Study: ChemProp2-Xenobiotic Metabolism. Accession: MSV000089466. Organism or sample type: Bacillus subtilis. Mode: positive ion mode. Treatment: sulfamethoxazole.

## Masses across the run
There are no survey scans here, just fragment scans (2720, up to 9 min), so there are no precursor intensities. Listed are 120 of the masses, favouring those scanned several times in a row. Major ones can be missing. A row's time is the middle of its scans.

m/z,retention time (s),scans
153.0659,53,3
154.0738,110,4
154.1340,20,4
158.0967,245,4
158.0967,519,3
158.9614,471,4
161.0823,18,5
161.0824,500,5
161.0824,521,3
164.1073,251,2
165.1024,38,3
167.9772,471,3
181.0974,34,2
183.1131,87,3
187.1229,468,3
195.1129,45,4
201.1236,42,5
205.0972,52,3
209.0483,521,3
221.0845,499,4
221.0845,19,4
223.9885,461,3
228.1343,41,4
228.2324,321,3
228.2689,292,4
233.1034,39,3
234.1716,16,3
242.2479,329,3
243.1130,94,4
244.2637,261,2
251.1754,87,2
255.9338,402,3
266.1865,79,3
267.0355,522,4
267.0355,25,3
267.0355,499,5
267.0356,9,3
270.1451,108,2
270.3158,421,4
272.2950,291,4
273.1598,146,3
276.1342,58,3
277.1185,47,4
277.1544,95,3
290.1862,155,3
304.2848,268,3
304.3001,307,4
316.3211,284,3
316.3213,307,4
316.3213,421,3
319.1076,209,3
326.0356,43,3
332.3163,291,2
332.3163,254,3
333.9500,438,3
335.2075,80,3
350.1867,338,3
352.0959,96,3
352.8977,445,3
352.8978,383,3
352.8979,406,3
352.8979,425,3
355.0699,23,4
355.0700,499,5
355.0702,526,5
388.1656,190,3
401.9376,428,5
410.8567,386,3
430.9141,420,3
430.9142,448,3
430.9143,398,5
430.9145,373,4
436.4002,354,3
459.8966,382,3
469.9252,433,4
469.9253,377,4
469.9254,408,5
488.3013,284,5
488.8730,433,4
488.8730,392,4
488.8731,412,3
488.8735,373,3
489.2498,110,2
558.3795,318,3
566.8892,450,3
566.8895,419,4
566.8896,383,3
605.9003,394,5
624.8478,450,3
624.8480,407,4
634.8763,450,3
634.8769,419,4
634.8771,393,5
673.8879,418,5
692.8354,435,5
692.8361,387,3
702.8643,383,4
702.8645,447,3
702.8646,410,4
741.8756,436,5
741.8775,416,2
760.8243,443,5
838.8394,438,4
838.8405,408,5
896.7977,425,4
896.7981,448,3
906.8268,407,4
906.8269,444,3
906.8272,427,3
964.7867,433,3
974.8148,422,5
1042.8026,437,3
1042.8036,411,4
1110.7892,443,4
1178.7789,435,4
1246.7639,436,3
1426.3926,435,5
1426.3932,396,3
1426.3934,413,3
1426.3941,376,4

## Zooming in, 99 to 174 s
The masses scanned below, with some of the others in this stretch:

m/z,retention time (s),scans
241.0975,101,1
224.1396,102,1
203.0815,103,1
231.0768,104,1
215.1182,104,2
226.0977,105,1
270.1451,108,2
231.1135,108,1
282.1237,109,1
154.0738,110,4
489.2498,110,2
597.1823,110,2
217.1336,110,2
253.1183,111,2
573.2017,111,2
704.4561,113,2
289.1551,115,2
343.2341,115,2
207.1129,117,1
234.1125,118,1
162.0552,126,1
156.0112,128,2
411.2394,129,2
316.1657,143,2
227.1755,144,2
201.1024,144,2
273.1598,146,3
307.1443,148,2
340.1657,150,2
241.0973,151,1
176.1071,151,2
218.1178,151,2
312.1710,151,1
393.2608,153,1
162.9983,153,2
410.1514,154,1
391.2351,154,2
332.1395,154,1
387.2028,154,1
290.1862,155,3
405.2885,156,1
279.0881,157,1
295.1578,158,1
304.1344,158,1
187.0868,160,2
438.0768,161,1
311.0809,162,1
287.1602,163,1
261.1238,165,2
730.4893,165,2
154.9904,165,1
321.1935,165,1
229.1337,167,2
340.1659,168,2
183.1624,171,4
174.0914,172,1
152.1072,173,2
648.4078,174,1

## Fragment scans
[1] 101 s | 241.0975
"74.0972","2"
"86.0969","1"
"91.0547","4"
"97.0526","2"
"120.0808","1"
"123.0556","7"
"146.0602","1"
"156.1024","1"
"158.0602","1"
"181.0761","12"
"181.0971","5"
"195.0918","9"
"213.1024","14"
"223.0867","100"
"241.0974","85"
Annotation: The ion is C14H13N2O2+. Estimated probability 1.00.
Peak formulas, by exact mass:
m/z 241.0974 C14H13N2O2+ precursor
m/z 223.0867 C14H11N2O+ (H2O lost)
m/z 213.1024 C13H13N2O+ (CO lost)
m/z 195.0918 C13H11N2+ (CH2O2 lost)
m/z 181.0761 C12H9N2+ (C2H4O2 lost)
m/z 123.0556 C6H7N2O+ (C8H6O lost)

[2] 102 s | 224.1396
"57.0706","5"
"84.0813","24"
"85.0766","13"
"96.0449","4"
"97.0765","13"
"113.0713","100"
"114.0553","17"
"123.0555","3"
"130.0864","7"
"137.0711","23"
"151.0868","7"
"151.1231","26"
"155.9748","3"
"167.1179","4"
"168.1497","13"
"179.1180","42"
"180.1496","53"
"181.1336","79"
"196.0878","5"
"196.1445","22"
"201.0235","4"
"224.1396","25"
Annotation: The ion is C11H18N3O2+. Estimated probability 0.93.
Peak formulas, by exact mass:
m/z 224.1396 C11H18N3O2+ precursor
m/z 196.1445 C10H18N3O+ (CO lost)
m/z 181.1336 C10H17N2O+ (HNCO lost)
m/z 180.1496 C10H18N3+ (CO2 lost)
m/z 179.1180 C10H15N2O+ (CH3NO lost)
m/z 168.1497 C9H18N3+ (C2O2 lost)
m/z 167.1179 C9H15N2O+ (C2H3NO lost)
m/z 151.1231 C9H15N2+ (C2H3NO2 lost)
m/z 151.0868 C8H11N2O+ (C3H7NO lost)
m/z 137.0711 C7H9N2O+ (C4H9NO lost)
m/z 130.0864 C6H12NO2+ (C5H6N2 lost)
m/z 114.0553 C5H8NO2+ (C6H10N2 lost)
m/z 113.0713 C5H9N2O+ (C6H9NO lost)
m/z 97.0765 C5H9N2+ (C6H9NO2 lost)
m/z 96.0449 C5H6NO+ (C6H12N2O lost)
m/z 85.0766 C4H9N2+ (C7H9NO2 lost)
m/z 84.0813 C5H10N+ (C6H8N2O2 lost)
m/z 57.0706 C4H9+ (C7H9N3O2 lost)

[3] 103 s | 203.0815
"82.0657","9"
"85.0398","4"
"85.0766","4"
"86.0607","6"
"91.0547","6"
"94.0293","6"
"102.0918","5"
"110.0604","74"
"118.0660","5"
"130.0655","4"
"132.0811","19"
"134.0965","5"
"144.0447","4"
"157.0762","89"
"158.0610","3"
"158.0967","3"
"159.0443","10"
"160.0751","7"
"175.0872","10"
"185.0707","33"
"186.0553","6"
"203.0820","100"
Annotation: The ion is C11H11N2O2+. Estimated probability 1.00.
Peak formulas, by exact mass:
m/z 203.0820 C11H11N2O2+ precursor
m/z 186.0553 C11H8NO2+ (NH3 lost)
m/z 185.0707 C11H9N2O+ (H2O lost)
m/z 175.0872 C10H11N2O+ (CO lost)
m/z 160.0751 C10H10NO+ (HNCO lost)
m/z 159.0443 C10H7O2+ (CH4N2 lost)
m/z 157.0762 C10H9N2+ (CH2O2 lost)
m/z 144.0447 C9H6NO+ (C2H5NO lost)
m/z 132.0811 C9H10N+ (C2HNO2 lost)
m/z 130.0655 C9H8N+ (C2H3NO2 lost)
m/z 118.0660 C8H8N+ (C3H3NO2 lost)
m/z 110.0604 C6H8NO+ (C5H3NO lost)
m/z 94.0293 C5H4NO+ (C6H7NO lost)
m/z 91.0547 C7H7+ (C4H4N2O2 lost)
m/z 85.0398 C3H5N2O+ (C8H6O lost)
m/z 82.0657 C5H8N+ (C6H3NO2 lost)

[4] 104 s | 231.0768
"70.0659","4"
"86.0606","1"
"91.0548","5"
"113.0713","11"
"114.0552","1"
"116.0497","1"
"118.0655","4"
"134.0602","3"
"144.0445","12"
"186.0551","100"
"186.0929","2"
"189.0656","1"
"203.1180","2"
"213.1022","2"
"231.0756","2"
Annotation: C12H11N2O3+; most likely C12H10N2O3 as [M+H]+. No structure assigned. Estimated probability 0.72.
Peak formulas, by exact mass:
m/z 231.0756 C12H11N2O3+ precursor
m/z 186.0551 C11H8NO2+ (CH3NO lost)
m/z 144.0445 C9H6NO+ (C3H5NO2 lost)
m/z 118.0655 C8H8N+ (C4H3NO3 lost)
m/z 91.0548 C7H7+ (C5H4N2O3 lost)

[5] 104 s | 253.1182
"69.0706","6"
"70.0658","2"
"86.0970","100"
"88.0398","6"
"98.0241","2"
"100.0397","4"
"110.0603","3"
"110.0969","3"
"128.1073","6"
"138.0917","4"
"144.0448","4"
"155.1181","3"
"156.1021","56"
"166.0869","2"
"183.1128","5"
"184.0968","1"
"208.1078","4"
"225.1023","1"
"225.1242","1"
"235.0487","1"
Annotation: The ion is C12H17N2O4+. Estimated probability 0.98. Likely class: Carboxylic acids and derivatives.
Peak formulas, by exact mass:
m/z 183.1128 C9H15N2O2+ (C3H2O2 lost)
m/z 156.1021 C8H14NO2+ (C4H3NO2 lost)
m/z 128.1073 C7H14NO+ (C5H3NO3 lost)
m/z 88.0398 C3H6NO2+ (C9H11NO2 lost)
m/z 86.0970 C5H12N+ (C7H5NO4 lost)
m/z 69.0706 C5H9+ (C7H8N2O4 lost)

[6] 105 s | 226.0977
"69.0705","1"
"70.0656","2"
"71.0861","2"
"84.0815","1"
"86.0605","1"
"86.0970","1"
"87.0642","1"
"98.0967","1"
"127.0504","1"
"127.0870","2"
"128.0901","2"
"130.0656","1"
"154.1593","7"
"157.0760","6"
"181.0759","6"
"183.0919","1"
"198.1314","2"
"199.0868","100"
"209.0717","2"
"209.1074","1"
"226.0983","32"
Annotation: C13H12N3O+; most likely C13H11N3O as [M+H]+. No structure assigned. Estimated probability 0.86.
Peak formulas, by exact mass:
m/z 226.0983 C13H12N3O+ precursor
m/z 199.0868 C12H11N2O+ (HCN lost)
m/z 181.0759 C12H9N2+ (CH3NO lost)
m/z 157.0760 C10H9N2+ (C3H3NO lost)
Possible structures for C13H11N3O [M+H]+ (probability):
1-methyl-9H-pyrido[3,4-b]indole-3-carboxamide, Cc1nc(C(N)=O)cc2c1[nH]c1ccccc12 (41%)
not listed (59%)

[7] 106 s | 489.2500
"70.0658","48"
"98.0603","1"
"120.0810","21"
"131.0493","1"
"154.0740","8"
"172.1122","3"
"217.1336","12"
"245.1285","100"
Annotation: The ion is C28H33N4O4+. Estimated probability 1.00. Likely class: Carboxylic acids and derivatives.
Peak formulas, by exact mass:
m/z 245.1285 C14H17N2O2+
m/z 217.1336 C13H17N2O+
m/z 120.0810 C8H10N+
m/z 70.0658 C4H8N+

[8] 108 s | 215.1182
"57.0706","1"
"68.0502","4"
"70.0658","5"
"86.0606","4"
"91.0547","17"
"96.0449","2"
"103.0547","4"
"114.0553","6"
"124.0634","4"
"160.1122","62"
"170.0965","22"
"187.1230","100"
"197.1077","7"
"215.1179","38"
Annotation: The ion is C13H15N2O+. Estimated probability 0.97.
Peak formulas, by exact mass:
m/z 215.1179 C13H15N2O+ precursor
m/z 197.1077 C13H13N2+ (H2O lost)
m/z 187.1230 C12H15N2+ (CO lost)
m/z 170.0965 C12H12N+ (CH3NO lost)
m/z 160.1122 C11H14N+ (C2HNO lost)
m/z 103.0547 C8H7+ (C5H8N2O lost)
m/z 91.0547 C7H7+ (C6H8N2O lost)
m/z 86.0606 C4H8NO+ (C9H7N lost)
m/z 70.0658 C4H8N+ (C9H7NO lost)

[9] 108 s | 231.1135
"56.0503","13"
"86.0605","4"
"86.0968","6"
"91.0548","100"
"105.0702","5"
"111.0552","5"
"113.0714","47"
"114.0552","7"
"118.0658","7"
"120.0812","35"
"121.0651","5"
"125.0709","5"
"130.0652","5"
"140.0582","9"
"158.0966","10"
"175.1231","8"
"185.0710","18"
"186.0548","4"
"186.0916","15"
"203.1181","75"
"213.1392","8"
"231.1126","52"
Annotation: Ion formula probably C13H15N2O2+. Estimated probability 0.63.
Peak formulas, by exact mass:
m/z 231.1126 C13H15N2O2+ precursor
m/z 203.1181 C12H15N2O+ (CO lost)
m/z 186.0916 C12H12NO+ (CH3NO lost)
m/z 185.0710 C11H9N2O+ (C2H6O lost)
m/z 175.1231 C11H15N2+ (C2O2 lost)
m/z 158.0966 C11H12N+ (C2H3NO2 lost)
m/z 130.0652 C9H8N+ (C4H7NO2 lost)
m/z 125.0709 C6H9N2O+ (C7H6O lost)
m/z 121.0651 C8H9O+ (C5H6N2O lost)
m/z 120.0812 C8H10N+ (C5H5NO2 lost)
m/z 118.0658 C8H8N+ (C5H7NO2 lost)
m/z 114.0552 C5H8NO2+ (C8H7N lost)
m/z 113.0714 C5H9N2O+ (C8H6O lost)
m/z 111.0552 C5H7N2O+ (C8H8O lost)
m/z 105.0702 C8H9+ (C5H6N2O2 lost)
m/z 91.0548 C7H7+ (C6H8N2O2 lost)
m/z 86.0605 C4H8NO+ (C9H7NO lost)
m/z 56.0503 C3H6N+ (C10H9NO2 lost)

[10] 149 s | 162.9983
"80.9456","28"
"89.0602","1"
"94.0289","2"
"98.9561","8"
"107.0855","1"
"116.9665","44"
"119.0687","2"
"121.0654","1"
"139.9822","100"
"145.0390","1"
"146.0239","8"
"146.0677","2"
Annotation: Likely inorganic or metal-containing ion. Estimated probability 0.80.

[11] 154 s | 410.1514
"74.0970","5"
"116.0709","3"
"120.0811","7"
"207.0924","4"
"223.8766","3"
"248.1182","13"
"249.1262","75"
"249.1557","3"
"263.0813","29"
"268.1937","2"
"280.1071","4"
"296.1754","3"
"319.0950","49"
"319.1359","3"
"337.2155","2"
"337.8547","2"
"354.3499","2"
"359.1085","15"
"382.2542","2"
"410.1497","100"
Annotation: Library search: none. No formula scored well. Low-mass fragments fit 120.0811 C8H10N+, 74.0970 C4H12N+.

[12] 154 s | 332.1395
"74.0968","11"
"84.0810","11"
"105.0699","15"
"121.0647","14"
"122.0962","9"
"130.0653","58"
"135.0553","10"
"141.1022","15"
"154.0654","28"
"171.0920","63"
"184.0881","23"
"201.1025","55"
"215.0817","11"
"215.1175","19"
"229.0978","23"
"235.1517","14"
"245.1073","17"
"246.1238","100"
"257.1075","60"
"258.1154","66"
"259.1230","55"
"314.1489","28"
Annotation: Ion formula probably C20H18N3O2+. Another ion of the same compound would help confirm this. Estimated probability 0.74.
Peak formulas, by exact mass:
m/z 259.1230 C18H15N2+ (C2H3NO2 lost)
m/z 258.1154 C18H14N2+•
m/z 257.1075 C18H13N2+ (C2H5NO2 lost)
m/z 245.1073 C17H13N2+ (C3H5NO2 lost)
m/z 229.0978 C13H13N2O2+ (C7H5N lost)
m/z 215.0817 C12H11N2O2+ (C8H7N lost)
m/z 201.1025 C12H13N2O+ (C8H5NO lost)
m/z 184.0881 C11H10N3+ (C9H8O2 lost)
m/z 171.0920 C11H11N2+ (C9H7NO2 lost)
m/z 154.0654 C11H8N+ (C9H10N2O2 lost)
m/z 135.0553 C7H7N2O+ (C13H11NO lost)
m/z 130.0653 C9H8N+
m/z 122.0962 C8H12N+
m/z 121.0647 C8H9O+
m/z 105.0699 C8H9+
m/z 84.0810 C5H10N+

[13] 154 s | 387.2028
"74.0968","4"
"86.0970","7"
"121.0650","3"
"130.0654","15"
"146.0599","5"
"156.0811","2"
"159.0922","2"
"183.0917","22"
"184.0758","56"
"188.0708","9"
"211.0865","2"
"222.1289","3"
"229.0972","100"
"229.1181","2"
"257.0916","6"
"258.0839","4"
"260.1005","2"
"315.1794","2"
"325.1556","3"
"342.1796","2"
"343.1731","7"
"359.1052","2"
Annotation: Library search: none. Tentative formulas, best first: C20H27N4O4+, score 0.55. If right, neutral C20H26N4O4, [M+H]+. If C20H27N4O4+: assigned product ions: 229.0972 C13H13N2O2+, 188.0708 C11H10NO2+, 184.0758 C12H10NO+, 183.0917 C12H11N2+, 146.0599 C9H8NO+, 130.0654 C9H8N+, 86.0970 C5H12N+, 74.0968 C4H12N+.

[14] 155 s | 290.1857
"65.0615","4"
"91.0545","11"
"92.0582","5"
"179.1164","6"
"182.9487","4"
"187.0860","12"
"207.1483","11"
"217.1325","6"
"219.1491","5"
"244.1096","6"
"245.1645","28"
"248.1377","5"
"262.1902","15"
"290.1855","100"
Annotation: Ion formula probably C16H24N3O2+. This scan alone may not settle the call.

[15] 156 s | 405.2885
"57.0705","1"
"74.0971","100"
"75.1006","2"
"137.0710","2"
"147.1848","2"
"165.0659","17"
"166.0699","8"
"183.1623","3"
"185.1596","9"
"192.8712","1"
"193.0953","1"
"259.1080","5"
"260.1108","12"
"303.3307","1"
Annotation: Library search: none. No formula scored well. Low-mass fragments fit 165.0659 C8H9N2O2+, 74.0971 C4H12N+.

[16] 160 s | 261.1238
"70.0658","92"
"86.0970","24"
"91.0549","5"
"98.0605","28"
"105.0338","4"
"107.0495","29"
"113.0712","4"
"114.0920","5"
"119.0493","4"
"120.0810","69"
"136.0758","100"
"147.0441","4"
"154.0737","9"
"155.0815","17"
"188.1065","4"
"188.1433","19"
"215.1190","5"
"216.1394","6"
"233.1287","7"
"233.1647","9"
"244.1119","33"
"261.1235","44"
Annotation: Likely cyclo(tyrosyl-prolyl), O=C1NC(Cc2ccc(O)cc2)C(=O)N2CCCC12 or a close isomer (C14H16N2O3, [M+H]+). Estimated probability 0.89. Likely class: Carboxylic acids and derivatives.
Peak formulas, by exact mass:
m/z 261.1235 C14H17N2O3+ precursor
m/z 233.1287 C13H17N2O2+ (CO lost)
m/z 215.1190 C13H15N2O+ (CH2O2 lost)
m/z 188.1065 C12H14NO+ (C2H3NO2 lost)
m/z 155.0815 C7H11N2O2+ (C7H6O lost)
m/z 147.0441 C9H7O2+ (C5H10N2O lost)
m/z 136.0758 C8H10NO+ (C6H7NO2 lost)
m/z 120.0810 C8H10N+ (C6H7NO3 lost)
m/z 119.0493 C8H7O+ (C6H10N2O2 lost)
m/z 114.0920 C6H12NO+ (C8H5NO2 lost)
m/z 113.0712 C5H9N2O+ (C9H8O2 lost)
m/z 107.0495 C7H7O+ (C7H10N2O2 lost)
m/z 105.0338 C7H5O+ (C7H12N2O2 lost)
m/z 98.0605 C5H8NO+ (C9H9NO2 lost)
m/z 91.0549 C7H7+ (C7H10N2O3 lost)
m/z 86.0970 C5H12N+ (C9H5NO3 lost)
m/z 70.0658 C4H8N+ (C10H9NO3 lost)

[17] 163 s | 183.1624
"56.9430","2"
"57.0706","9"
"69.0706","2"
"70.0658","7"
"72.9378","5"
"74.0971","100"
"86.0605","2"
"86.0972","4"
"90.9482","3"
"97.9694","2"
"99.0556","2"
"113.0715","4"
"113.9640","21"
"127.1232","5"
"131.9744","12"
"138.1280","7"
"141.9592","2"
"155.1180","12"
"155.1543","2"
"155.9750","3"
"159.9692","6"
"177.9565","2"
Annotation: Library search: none. No formula scored well. Low-mass fragments fit 138.1280 C9H16N+, 127.1232 C7H15N2+, 74.0971 C4H12N+.

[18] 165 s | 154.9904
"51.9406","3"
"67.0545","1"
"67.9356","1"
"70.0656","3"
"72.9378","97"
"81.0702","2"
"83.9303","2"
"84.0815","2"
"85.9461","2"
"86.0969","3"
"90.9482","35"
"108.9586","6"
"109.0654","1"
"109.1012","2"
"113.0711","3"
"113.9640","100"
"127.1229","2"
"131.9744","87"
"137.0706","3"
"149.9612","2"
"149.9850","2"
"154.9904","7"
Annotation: Likely inorganic or metal-containing ion. Estimated probability 0.80.

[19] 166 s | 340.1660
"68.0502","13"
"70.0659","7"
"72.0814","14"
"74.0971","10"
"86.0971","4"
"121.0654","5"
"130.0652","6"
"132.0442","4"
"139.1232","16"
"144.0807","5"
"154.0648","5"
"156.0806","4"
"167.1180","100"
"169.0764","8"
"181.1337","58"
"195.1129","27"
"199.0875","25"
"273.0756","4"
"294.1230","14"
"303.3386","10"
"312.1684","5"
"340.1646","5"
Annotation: Ion formula probably C19H22N3O3+. Estimated probability 0.73.
Peak formulas, by exact mass:
m/z 340.1646 C19H22N3O3+ precursor
m/z 199.0875 C12H11N2O+ (C7H11NO2 lost)
m/z 195.1129 C10H15N2O2+ (C9H7NO lost)
m/z 181.1337 C10H17N2O+ (C9H5NO2 lost)
m/z 169.0764 C11H9N2+ (C8H13NO3 lost)
m/z 167.1180 C9H15N2O+ (C10H7NO2 lost)
m/z 156.0806 C11H10N+ (C8H12N2O3 lost)
m/z 154.0648 C11H8N+ (C8H14N2O3 lost)
m/z 144.0807 C10H10N+ (C9H12N2O3 lost)
m/z 139.1232 C8H15N2+
m/z 132.0442 C8H6NO+
m/z 130.0652 C9H8N+
m/z 121.0654 C8H9O+
m/z 74.0971 C4H12N+
m/z 72.0814 C4H10N+
m/z 70.0659 C4H8N+
m/z 68.0502 C4H6N+
Possible structures for C19H21N3O3 [M+H]+ (probability):
CCC1N2C(=O)C3CCCN3C(=O)C2CC12C(=O)Nc1ccccc12 (16%)
not listed (84%)

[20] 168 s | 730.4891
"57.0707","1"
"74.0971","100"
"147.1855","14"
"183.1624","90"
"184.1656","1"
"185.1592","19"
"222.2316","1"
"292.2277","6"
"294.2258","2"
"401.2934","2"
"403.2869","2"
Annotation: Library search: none. Tentative formulas, best first: C42H68NO9+, score 0.63. If right, neutral C42H67NO9, [M+H]+. If C42H68NO9+: assigned ions: 292.2277 C18H30NO2+, 74.0971 C4H12N+.

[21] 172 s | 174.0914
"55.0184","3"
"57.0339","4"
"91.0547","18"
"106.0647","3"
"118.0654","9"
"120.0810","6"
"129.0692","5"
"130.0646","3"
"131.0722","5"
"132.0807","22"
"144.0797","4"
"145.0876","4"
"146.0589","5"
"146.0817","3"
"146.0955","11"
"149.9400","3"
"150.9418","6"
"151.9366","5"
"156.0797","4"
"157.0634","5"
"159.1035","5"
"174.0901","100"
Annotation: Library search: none. No formula scored well. Mass differences fit C2H2O to 132.0807, CH3NO to 129.0692. Low-mass fragments fit 132.0807 C9H10N+, 120.0810 C8H10N+, 118.0654 C8H8N+, 91.0547 C7H7+, 55.0184 C3H3O+.

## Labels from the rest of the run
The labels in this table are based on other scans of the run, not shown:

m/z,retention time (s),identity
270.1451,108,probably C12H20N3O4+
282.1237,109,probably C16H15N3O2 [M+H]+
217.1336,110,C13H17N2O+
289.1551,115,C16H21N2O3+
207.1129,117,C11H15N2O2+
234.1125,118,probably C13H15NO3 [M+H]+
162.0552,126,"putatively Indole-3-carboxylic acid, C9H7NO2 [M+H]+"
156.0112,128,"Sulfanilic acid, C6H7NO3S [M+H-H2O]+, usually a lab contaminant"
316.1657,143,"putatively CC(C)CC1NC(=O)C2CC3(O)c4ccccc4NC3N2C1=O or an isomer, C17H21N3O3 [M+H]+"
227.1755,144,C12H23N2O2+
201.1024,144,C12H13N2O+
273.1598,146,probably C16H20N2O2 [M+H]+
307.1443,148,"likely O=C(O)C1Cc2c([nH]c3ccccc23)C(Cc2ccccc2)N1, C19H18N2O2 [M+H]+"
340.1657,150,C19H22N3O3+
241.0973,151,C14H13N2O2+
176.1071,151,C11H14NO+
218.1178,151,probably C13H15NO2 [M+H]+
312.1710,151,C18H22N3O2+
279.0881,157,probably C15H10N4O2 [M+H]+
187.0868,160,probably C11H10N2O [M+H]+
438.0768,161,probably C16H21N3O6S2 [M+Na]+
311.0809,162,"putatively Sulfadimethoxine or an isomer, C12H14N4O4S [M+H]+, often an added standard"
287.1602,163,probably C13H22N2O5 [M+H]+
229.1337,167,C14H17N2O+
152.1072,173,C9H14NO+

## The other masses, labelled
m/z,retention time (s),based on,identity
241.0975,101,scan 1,C14H13N2O2+
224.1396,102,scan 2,C11H18N3O2+
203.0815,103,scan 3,C11H11N2O2+
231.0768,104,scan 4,probably C12H10N2O3 [M+H]+
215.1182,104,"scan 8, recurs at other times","C13H15N2O+ (perhaps background, or a peak's tail)"
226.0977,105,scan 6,probably C13H11N3O [M+H]+
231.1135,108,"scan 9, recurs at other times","tentatively C13H15N2O2+ (perhaps background, or a peak's tail)"
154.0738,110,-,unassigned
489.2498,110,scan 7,C28H33N4O4+
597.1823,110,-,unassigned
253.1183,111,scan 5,C12H17N2O4+
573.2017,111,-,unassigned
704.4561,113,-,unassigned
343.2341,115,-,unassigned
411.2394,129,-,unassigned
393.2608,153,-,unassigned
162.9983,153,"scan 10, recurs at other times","probably an inorganic or metal-containing ion (perhaps background, or a peak's tail)"
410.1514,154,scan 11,unassigned
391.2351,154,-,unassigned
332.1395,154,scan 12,tentatively C20H18N3O2+
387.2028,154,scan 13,unassigned
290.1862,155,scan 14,tentatively C16H24N3O2+
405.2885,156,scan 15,unassigned
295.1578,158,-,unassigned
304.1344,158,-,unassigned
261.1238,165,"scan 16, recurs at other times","likely cyclo(tyrosyl-prolyl) or an isomer, C14H16N2O3 [M+H]+ (perhaps background, or a peak's tail)"
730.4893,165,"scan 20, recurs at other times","unassigned (perhaps background, or a peak's tail)"
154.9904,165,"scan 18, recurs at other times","probably an inorganic or metal-containing ion (perhaps background, or a peak's tail)"
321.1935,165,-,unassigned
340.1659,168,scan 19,tentatively C19H22N3O3+
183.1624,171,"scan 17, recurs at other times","unassigned (perhaps background, or a peak's tail)"
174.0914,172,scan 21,unassigned
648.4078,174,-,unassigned